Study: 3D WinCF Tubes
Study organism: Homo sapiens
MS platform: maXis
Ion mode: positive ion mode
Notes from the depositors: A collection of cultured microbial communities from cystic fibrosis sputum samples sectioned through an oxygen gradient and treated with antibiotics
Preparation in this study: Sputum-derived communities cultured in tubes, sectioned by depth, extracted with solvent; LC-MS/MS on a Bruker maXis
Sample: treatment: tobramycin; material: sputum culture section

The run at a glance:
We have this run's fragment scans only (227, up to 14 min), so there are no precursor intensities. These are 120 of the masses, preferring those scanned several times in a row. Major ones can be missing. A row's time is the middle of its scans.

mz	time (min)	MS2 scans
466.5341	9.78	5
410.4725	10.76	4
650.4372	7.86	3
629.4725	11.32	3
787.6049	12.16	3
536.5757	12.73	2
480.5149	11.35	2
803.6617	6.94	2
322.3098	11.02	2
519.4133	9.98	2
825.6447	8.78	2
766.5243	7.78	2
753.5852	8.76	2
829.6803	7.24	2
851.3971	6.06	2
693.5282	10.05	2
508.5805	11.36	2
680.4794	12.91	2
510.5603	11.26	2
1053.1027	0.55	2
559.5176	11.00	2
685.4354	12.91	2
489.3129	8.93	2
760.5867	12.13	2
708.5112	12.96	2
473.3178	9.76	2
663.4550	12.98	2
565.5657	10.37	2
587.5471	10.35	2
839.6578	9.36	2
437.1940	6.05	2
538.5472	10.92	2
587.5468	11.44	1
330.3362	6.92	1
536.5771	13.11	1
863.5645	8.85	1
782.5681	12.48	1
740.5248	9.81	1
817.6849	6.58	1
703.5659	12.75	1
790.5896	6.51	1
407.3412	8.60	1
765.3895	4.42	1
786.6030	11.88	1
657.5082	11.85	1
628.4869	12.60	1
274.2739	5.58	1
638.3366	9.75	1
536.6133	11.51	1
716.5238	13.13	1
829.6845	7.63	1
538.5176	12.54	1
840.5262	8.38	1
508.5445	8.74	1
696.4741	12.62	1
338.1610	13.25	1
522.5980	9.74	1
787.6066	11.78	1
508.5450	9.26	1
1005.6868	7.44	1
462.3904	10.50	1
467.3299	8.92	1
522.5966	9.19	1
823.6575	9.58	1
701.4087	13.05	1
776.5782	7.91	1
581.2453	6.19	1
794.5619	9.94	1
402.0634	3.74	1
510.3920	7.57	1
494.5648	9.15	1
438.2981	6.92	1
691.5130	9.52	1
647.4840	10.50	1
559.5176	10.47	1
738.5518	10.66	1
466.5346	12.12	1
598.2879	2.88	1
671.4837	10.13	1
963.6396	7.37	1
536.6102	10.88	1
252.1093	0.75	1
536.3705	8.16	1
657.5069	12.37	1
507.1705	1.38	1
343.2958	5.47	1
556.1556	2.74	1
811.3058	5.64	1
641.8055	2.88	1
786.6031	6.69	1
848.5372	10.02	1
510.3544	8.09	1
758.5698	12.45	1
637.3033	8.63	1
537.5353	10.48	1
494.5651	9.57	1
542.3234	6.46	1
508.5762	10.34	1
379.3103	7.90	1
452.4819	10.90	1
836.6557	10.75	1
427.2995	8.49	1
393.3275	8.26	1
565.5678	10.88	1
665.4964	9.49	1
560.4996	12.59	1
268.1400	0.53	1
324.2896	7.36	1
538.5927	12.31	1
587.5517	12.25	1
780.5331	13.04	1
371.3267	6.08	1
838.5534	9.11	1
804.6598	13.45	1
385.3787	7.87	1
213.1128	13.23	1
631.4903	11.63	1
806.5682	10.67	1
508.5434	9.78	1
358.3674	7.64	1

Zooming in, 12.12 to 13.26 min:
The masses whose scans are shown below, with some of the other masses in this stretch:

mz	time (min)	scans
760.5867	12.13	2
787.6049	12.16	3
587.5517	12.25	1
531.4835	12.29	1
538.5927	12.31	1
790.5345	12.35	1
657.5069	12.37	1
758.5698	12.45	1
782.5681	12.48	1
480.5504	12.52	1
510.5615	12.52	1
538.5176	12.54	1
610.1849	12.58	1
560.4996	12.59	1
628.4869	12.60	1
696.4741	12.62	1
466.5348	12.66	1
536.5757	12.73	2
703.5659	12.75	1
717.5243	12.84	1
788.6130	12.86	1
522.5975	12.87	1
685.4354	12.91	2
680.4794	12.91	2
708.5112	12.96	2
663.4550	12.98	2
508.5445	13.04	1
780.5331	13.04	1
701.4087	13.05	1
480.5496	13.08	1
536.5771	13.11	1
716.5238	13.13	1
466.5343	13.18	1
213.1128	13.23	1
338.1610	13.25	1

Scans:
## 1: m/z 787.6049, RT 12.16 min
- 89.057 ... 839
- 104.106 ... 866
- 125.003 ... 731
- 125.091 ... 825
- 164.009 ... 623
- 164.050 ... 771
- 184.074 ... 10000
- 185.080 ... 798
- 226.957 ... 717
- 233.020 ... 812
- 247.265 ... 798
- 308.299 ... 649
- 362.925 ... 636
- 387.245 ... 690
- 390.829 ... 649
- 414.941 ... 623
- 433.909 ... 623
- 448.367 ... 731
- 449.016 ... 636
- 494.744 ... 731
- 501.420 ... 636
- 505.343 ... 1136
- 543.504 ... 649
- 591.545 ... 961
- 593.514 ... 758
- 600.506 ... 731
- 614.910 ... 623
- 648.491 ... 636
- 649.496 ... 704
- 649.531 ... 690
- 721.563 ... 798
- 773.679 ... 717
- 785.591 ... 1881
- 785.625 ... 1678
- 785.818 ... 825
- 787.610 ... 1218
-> Tentative composition C44H85NO8P+. The selected precursor is its M+1 isotope peak.

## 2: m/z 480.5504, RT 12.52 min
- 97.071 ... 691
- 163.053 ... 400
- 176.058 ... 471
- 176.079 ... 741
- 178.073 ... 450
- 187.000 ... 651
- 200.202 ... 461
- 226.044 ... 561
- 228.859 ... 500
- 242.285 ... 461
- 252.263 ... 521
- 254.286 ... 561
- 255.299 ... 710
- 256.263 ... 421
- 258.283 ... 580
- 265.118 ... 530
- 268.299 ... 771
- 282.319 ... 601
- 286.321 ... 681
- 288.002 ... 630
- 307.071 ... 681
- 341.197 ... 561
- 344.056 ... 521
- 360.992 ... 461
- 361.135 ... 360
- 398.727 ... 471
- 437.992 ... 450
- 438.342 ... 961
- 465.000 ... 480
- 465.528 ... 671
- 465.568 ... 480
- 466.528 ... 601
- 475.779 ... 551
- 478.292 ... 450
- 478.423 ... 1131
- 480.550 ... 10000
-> Tentative composition C33H70N+. A better scan would help confirm this.

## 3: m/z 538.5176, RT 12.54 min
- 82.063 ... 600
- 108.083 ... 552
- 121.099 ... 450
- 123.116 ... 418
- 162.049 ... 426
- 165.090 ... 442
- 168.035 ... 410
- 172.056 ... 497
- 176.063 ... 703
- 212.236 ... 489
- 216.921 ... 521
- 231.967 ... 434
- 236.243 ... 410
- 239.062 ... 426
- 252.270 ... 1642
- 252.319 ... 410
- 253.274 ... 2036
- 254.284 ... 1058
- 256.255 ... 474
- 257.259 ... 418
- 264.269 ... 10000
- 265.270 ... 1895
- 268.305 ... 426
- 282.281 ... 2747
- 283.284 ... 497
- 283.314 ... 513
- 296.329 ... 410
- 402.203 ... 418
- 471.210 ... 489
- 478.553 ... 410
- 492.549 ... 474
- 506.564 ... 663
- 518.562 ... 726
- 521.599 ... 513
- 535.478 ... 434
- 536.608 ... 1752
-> Assigned ions: 264.269 C18H34N+, 254.284 C17H36N+, 252.270 C17H34N+. Cer 18:1;O2/16:0, C34H67NO3, [M+H]+; ceramide by its class-specific fragments.

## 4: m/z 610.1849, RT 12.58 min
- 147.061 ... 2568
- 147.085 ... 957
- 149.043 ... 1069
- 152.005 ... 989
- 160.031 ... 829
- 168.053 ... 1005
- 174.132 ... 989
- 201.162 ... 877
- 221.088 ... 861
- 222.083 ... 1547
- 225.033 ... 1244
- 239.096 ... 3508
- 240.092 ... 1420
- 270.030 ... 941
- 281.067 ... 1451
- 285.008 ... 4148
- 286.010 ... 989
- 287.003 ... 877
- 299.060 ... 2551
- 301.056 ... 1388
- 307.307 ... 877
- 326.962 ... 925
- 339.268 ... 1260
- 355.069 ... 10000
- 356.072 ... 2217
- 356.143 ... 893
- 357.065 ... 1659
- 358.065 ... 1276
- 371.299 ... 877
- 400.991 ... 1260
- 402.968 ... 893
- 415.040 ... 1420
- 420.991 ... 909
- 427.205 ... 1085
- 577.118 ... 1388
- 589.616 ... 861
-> Reads as siloxane background ion. A better scan would help confirm this.

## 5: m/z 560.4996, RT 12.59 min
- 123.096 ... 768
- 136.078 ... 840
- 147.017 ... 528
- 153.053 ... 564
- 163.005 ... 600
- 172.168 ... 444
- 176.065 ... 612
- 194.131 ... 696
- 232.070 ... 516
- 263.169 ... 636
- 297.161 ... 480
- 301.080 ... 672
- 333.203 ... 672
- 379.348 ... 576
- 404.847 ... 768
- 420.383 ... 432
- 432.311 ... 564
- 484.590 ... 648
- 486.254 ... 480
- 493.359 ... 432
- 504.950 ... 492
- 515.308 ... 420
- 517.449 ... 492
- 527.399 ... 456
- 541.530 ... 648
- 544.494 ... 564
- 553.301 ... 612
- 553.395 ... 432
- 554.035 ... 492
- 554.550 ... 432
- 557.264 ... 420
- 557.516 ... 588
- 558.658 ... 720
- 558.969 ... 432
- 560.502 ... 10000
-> Comes out with scan 3, and together they fit one molecule, C34H67NO3, as [M+H]+ there and [M+Na]+ here. The ion is then C34H67NNaO3+.

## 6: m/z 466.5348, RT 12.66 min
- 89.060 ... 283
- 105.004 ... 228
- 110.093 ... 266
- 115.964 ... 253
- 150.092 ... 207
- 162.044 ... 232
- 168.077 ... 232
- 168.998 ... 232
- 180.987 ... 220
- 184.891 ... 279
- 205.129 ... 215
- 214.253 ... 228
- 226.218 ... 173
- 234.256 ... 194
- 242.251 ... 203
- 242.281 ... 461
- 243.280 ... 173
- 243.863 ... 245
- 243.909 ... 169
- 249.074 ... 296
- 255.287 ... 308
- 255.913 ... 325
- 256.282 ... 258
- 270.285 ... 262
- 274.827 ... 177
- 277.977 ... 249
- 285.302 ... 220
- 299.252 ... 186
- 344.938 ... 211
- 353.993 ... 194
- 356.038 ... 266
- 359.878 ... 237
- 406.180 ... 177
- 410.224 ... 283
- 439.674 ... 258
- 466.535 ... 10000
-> Tentative composition C32H68N+.

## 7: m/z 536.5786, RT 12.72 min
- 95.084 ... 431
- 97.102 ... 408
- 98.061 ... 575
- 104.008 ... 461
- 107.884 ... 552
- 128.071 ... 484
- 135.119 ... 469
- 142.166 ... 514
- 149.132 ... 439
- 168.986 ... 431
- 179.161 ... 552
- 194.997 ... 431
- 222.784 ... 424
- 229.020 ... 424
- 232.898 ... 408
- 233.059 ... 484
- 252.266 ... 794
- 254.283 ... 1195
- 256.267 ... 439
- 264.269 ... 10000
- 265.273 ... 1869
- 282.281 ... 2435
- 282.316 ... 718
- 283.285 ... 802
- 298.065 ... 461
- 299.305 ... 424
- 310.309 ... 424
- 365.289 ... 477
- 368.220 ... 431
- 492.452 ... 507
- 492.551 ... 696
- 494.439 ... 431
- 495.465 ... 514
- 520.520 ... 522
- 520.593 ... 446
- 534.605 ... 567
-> Tentative composition C36H74NO+. A better scan would help confirm this.
Candidates for C36H73NO [M+H]+, with the chance of each:
- N-octadecyloctadecanamide, CCCCCCCCCCCCCCCCCCNC(=O)CCCCCCCCCCCCCCCCC (0.24)
- 16-methyl-N-(16-methylheptadecyl)heptadecanamide, CC(C)CCCCCCCCCCCCCCCNC(=O)CCCCCCCCCCCCCCC(C)C (0.12)
- something else (0.64)

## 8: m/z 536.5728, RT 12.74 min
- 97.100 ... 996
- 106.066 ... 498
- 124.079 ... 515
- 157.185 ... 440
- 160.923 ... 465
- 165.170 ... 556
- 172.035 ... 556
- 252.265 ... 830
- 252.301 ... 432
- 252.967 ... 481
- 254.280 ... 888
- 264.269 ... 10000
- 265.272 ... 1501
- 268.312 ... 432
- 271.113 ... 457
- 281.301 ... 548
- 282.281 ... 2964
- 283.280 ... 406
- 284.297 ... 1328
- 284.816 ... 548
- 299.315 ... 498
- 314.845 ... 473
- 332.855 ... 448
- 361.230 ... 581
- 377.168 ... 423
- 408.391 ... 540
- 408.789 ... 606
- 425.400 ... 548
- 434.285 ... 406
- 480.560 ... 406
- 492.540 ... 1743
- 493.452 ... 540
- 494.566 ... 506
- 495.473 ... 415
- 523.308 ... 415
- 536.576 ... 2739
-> Tentative composition C36H74NO+. A better scan would help confirm this.
Candidates for C36H73NO [M+H]+, with the chance of each:
- N-octadecyloctadecanamide, CCCCCCCCCCCCCCCCCCNC(=O)CCCCCCCCCCCCCCCCC (0.28)
- 16-methyl-N-(16-methylheptadecyl)heptadecanamide, CC(C)CCCCCCCCCCCCCCCNC(=O)CCCCCCCCCCCCCCC(C)C (0.13)
- something else (0.59)

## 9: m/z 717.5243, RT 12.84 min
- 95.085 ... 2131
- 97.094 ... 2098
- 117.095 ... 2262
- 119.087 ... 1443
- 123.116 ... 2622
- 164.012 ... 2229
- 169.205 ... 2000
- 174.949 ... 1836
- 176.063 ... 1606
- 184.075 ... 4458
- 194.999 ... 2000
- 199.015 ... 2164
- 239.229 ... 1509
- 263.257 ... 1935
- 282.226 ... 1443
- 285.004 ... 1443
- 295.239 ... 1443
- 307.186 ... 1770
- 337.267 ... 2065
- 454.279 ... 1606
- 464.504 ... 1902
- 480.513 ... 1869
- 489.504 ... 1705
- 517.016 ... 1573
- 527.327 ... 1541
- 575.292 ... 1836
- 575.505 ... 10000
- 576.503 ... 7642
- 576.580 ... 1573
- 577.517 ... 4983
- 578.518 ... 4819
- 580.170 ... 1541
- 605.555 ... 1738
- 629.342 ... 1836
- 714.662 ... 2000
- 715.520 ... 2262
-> Losses from the precursor: C2H8NO4P to 576.503. Tentative composition C39H75NO8P+. The selected precursor is its M+1 isotope peak.

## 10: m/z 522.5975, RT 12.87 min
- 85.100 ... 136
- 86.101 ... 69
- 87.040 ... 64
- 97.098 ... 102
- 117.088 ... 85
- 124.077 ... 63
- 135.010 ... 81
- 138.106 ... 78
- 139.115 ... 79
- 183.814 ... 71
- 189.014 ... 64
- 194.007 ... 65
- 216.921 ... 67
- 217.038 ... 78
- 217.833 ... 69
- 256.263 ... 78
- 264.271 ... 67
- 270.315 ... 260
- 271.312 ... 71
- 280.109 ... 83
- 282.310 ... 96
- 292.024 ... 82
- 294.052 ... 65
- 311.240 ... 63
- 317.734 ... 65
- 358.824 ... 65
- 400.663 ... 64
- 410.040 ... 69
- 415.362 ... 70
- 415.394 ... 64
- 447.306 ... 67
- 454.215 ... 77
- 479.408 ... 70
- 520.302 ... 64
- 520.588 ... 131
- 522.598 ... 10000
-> Fragments: 270.315 C18H40N+, 85.100 C6H13+. Tentative composition C36H76N+.

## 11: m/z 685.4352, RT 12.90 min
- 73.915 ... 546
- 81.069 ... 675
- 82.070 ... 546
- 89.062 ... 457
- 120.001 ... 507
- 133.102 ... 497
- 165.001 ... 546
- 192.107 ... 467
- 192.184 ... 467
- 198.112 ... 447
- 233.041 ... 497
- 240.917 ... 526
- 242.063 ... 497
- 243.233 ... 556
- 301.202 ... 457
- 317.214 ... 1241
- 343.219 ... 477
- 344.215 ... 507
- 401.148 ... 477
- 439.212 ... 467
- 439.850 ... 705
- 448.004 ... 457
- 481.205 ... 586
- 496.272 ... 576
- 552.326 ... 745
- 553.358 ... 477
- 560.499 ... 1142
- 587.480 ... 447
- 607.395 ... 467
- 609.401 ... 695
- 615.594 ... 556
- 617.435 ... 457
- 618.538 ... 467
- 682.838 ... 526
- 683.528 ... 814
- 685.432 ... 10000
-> Ion formula C42H63NaO4P+; adduct and structure open. This ion alone may not settle the call.

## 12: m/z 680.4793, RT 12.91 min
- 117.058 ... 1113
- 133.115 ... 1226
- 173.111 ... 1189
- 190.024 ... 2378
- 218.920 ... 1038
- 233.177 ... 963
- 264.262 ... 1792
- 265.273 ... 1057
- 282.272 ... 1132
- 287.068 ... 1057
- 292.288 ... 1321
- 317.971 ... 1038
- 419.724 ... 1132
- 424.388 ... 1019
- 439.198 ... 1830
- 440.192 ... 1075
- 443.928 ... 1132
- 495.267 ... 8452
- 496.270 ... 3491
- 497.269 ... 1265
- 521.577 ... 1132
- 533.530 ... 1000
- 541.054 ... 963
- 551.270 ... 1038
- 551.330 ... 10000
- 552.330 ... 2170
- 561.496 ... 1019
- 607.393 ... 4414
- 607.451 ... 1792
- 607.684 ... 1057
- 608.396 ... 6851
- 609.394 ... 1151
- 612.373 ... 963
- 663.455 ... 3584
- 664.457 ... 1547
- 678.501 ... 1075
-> Losses from the precursor: NH3 to 663.455. Assigned product ions: 551.330 C34H48O4P+, 495.267 C30H40O4P+. [M+NH4]+ of C42H63O4P; a weak lead is Tris(2,4-di-tert-butylphenyl)phosphate, CC(C)(C)c1ccc(OP(=O)(Oc2ccc(C(C)(C)C)cc2C(C)(C)C)Oc2ccc(C(C)(C)C)cc2C(C)(C)C)c(C(C)(C)C)c1 or something close to it.
Candidates for C42H63O4P [M+NH4]+, with the chance of each:
- Tris(2,4-di-tert-butylphenyl)phosphate, CC(C)(C)c1ccc(OP(=O)(Oc2ccc(C(C)(C)C)cc2C(C)(C)C)Oc2ccc(C(C)(C)C)cc2C(C)(C)C)c(C(C)(C)C)c1 (0.43)
- tris(2,5-ditert-butylphenyl) phosphate, CC(C)(C)c1ccc(C(C)(C)C)c(OP(=O)(Oc2cc(C(C)(C)C)ccc2C(C)(C)C)Oc2cc(C(C)(C)C)ccc2C(C)(C)C)c1 (0.06)
- something else (0.51)

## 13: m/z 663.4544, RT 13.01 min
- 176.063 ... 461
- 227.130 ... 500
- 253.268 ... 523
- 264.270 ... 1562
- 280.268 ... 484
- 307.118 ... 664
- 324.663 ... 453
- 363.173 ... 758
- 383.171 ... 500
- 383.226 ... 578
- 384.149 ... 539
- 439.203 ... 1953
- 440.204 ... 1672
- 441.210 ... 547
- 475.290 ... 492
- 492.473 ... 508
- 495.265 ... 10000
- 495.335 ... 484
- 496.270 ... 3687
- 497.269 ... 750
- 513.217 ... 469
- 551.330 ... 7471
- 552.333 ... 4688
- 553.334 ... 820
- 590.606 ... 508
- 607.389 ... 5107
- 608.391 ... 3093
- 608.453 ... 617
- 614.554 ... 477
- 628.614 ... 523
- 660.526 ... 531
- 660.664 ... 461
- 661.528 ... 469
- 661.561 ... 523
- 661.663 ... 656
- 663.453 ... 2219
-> Appears at about the same time as scan 12, and together they fit one molecule, C42H63O4P, as [M+NH4]+ there and [M+H]+ here. Fragment formulas: 551.330 C34H48O4P+, 495.265 C30H40O4P+. Formula C42H63O4P, ion [M+H]+. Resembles Tris(2,4-di-tert-butylphenyl)phosphate (CC(C)(C)c1ccc(OP(=O)(Oc2ccc(C(C)(C)C)cc2C(C)(C)C)Oc2ccc(C(C)(C)C)cc2C(C)(C)C)c(C(C)(C)C)c1) but not peak for peak; possibly an isomer.

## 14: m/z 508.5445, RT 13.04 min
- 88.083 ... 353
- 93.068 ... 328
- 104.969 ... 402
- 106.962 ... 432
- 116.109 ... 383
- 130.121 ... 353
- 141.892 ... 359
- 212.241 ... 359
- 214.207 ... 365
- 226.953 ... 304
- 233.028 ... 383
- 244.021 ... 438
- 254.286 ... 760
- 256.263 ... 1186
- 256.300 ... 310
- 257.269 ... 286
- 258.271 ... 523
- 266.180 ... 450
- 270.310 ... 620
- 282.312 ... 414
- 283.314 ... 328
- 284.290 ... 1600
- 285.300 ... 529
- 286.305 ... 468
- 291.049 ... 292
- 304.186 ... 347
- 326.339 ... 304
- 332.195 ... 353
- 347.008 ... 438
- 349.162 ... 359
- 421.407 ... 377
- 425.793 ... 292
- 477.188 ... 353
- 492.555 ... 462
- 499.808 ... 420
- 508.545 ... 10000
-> Assigned product ions: 256.300 C17H38N+, 256.263 C16H34NO+, 93.068 C7H9+. Tentative composition C34H70NO+.

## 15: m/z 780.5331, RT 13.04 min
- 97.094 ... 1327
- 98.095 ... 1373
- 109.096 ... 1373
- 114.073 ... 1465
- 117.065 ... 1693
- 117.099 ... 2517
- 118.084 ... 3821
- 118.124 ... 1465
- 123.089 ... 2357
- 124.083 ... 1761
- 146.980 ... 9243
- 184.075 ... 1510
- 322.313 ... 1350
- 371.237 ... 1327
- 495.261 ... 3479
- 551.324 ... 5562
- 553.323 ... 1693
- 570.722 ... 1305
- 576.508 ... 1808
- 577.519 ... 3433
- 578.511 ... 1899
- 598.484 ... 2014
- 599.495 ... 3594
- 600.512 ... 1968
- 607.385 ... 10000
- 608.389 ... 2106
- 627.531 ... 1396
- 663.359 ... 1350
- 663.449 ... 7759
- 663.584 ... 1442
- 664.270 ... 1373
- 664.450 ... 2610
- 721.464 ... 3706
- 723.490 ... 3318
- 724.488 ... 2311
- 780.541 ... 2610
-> Small ions: 98.095 C6H12N+.

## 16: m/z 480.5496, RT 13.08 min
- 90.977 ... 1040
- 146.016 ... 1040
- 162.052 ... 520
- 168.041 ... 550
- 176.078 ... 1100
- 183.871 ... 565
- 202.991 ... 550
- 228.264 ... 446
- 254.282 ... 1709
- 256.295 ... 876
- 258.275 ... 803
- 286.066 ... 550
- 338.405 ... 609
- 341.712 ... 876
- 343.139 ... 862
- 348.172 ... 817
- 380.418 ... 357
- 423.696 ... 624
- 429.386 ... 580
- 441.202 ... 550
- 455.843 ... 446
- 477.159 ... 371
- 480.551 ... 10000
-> Tentative composition C33H70N+.

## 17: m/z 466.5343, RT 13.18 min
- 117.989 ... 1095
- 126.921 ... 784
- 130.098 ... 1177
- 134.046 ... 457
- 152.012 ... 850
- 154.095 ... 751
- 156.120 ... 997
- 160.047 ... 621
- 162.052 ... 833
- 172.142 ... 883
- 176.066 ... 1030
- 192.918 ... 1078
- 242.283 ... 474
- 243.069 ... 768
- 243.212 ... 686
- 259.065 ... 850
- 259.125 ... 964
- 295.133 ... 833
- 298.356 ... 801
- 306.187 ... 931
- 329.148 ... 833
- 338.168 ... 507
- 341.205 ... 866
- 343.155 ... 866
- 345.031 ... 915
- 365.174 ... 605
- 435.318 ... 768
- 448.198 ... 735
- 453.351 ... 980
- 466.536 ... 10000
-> Tentative composition C32H68N+. A better scan would help confirm this.

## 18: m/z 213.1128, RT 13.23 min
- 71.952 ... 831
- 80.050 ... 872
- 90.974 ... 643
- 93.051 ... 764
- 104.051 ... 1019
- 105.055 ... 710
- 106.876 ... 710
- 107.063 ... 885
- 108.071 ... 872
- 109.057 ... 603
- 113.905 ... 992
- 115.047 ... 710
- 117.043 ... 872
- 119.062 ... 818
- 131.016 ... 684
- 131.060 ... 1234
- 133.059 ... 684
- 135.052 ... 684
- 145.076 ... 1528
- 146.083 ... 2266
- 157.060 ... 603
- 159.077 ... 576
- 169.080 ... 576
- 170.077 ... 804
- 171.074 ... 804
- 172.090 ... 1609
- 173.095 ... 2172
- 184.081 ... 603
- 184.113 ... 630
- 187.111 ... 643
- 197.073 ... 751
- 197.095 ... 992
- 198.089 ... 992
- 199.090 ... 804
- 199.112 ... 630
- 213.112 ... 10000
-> Small ions: 105.055 C4H9O3+, 80.050 C5H6N+.

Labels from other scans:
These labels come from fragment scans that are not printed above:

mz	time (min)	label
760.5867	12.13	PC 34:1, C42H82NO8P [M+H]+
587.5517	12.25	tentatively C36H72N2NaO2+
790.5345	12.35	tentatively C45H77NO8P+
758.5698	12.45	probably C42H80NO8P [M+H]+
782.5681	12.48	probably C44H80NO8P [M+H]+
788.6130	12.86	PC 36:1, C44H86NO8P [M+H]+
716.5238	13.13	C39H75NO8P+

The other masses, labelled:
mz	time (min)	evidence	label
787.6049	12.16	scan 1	perhaps an isotope peak of C44H85NO8P+
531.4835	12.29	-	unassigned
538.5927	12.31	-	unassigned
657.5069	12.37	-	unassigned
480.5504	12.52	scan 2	tentatively C33H70N+
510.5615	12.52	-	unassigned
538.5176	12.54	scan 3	Cer 18:1;O2/16:0, C34H67NO3 [M+H]+
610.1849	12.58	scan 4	probably a siloxane background ion
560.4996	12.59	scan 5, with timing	probably [M+Na]+ of the molecule that gives 538.5176 (Cer 18:1;O2/16:0)
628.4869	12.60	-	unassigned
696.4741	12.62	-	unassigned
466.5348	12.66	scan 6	tentatively C32H68N+
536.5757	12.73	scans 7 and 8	tentatively C36H74NO+
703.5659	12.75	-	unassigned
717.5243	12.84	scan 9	perhaps an isotope peak of C39H75NO8P+
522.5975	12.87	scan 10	tentatively C36H76N+
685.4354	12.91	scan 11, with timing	probably [M+Na]+ of the molecule that gives 663.4550 (tentatively Tris(2,4-di-tert-butylphenyl)phosphate or an isomer), usually a lab contaminant
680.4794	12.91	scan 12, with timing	probably [M+NH4]+ of the molecule that gives 663.4550 (tentatively Tris(2,4-di-tert-butylphenyl)phosphate or an isomer), usually a lab contaminant
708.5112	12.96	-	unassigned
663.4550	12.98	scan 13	tentatively Tris(2,4-di-tert-butylphenyl)phosphate or an isomer, C42H63O4P [M+H]+, usually a lab contaminant
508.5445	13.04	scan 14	tentatively C34H70NO+
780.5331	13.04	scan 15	unassigned
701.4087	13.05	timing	probably [M+K]+ of the molecule that gives 663.4550 (tentatively Tris(2,4-di-tert-butylphenyl)phosphate or an isomer), usually a lab contaminant
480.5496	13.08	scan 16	tentatively C33H70N+
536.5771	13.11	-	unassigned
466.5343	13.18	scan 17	tentatively C32H68N+
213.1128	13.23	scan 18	unassigned
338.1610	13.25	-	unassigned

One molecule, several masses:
- At 12.54 min, 2 masses probably come from one molecule, Cer 18:1;O2/16:0 (C34H67NO3): 538.5176 [M+H]+ and 560.4996 [M+Na]+.
- At 12.98 min, 4 masses probably come from one molecule, tentatively Tris(2,4-di-tert-butylphenyl)phosphate or an isomer (C42H63O4P), usually a lab contaminant: 663.4550 [M+H]+, 685.4354 [M+Na]+, 680.4794 [M+NH4]+ and 701.4087 [M+K]+.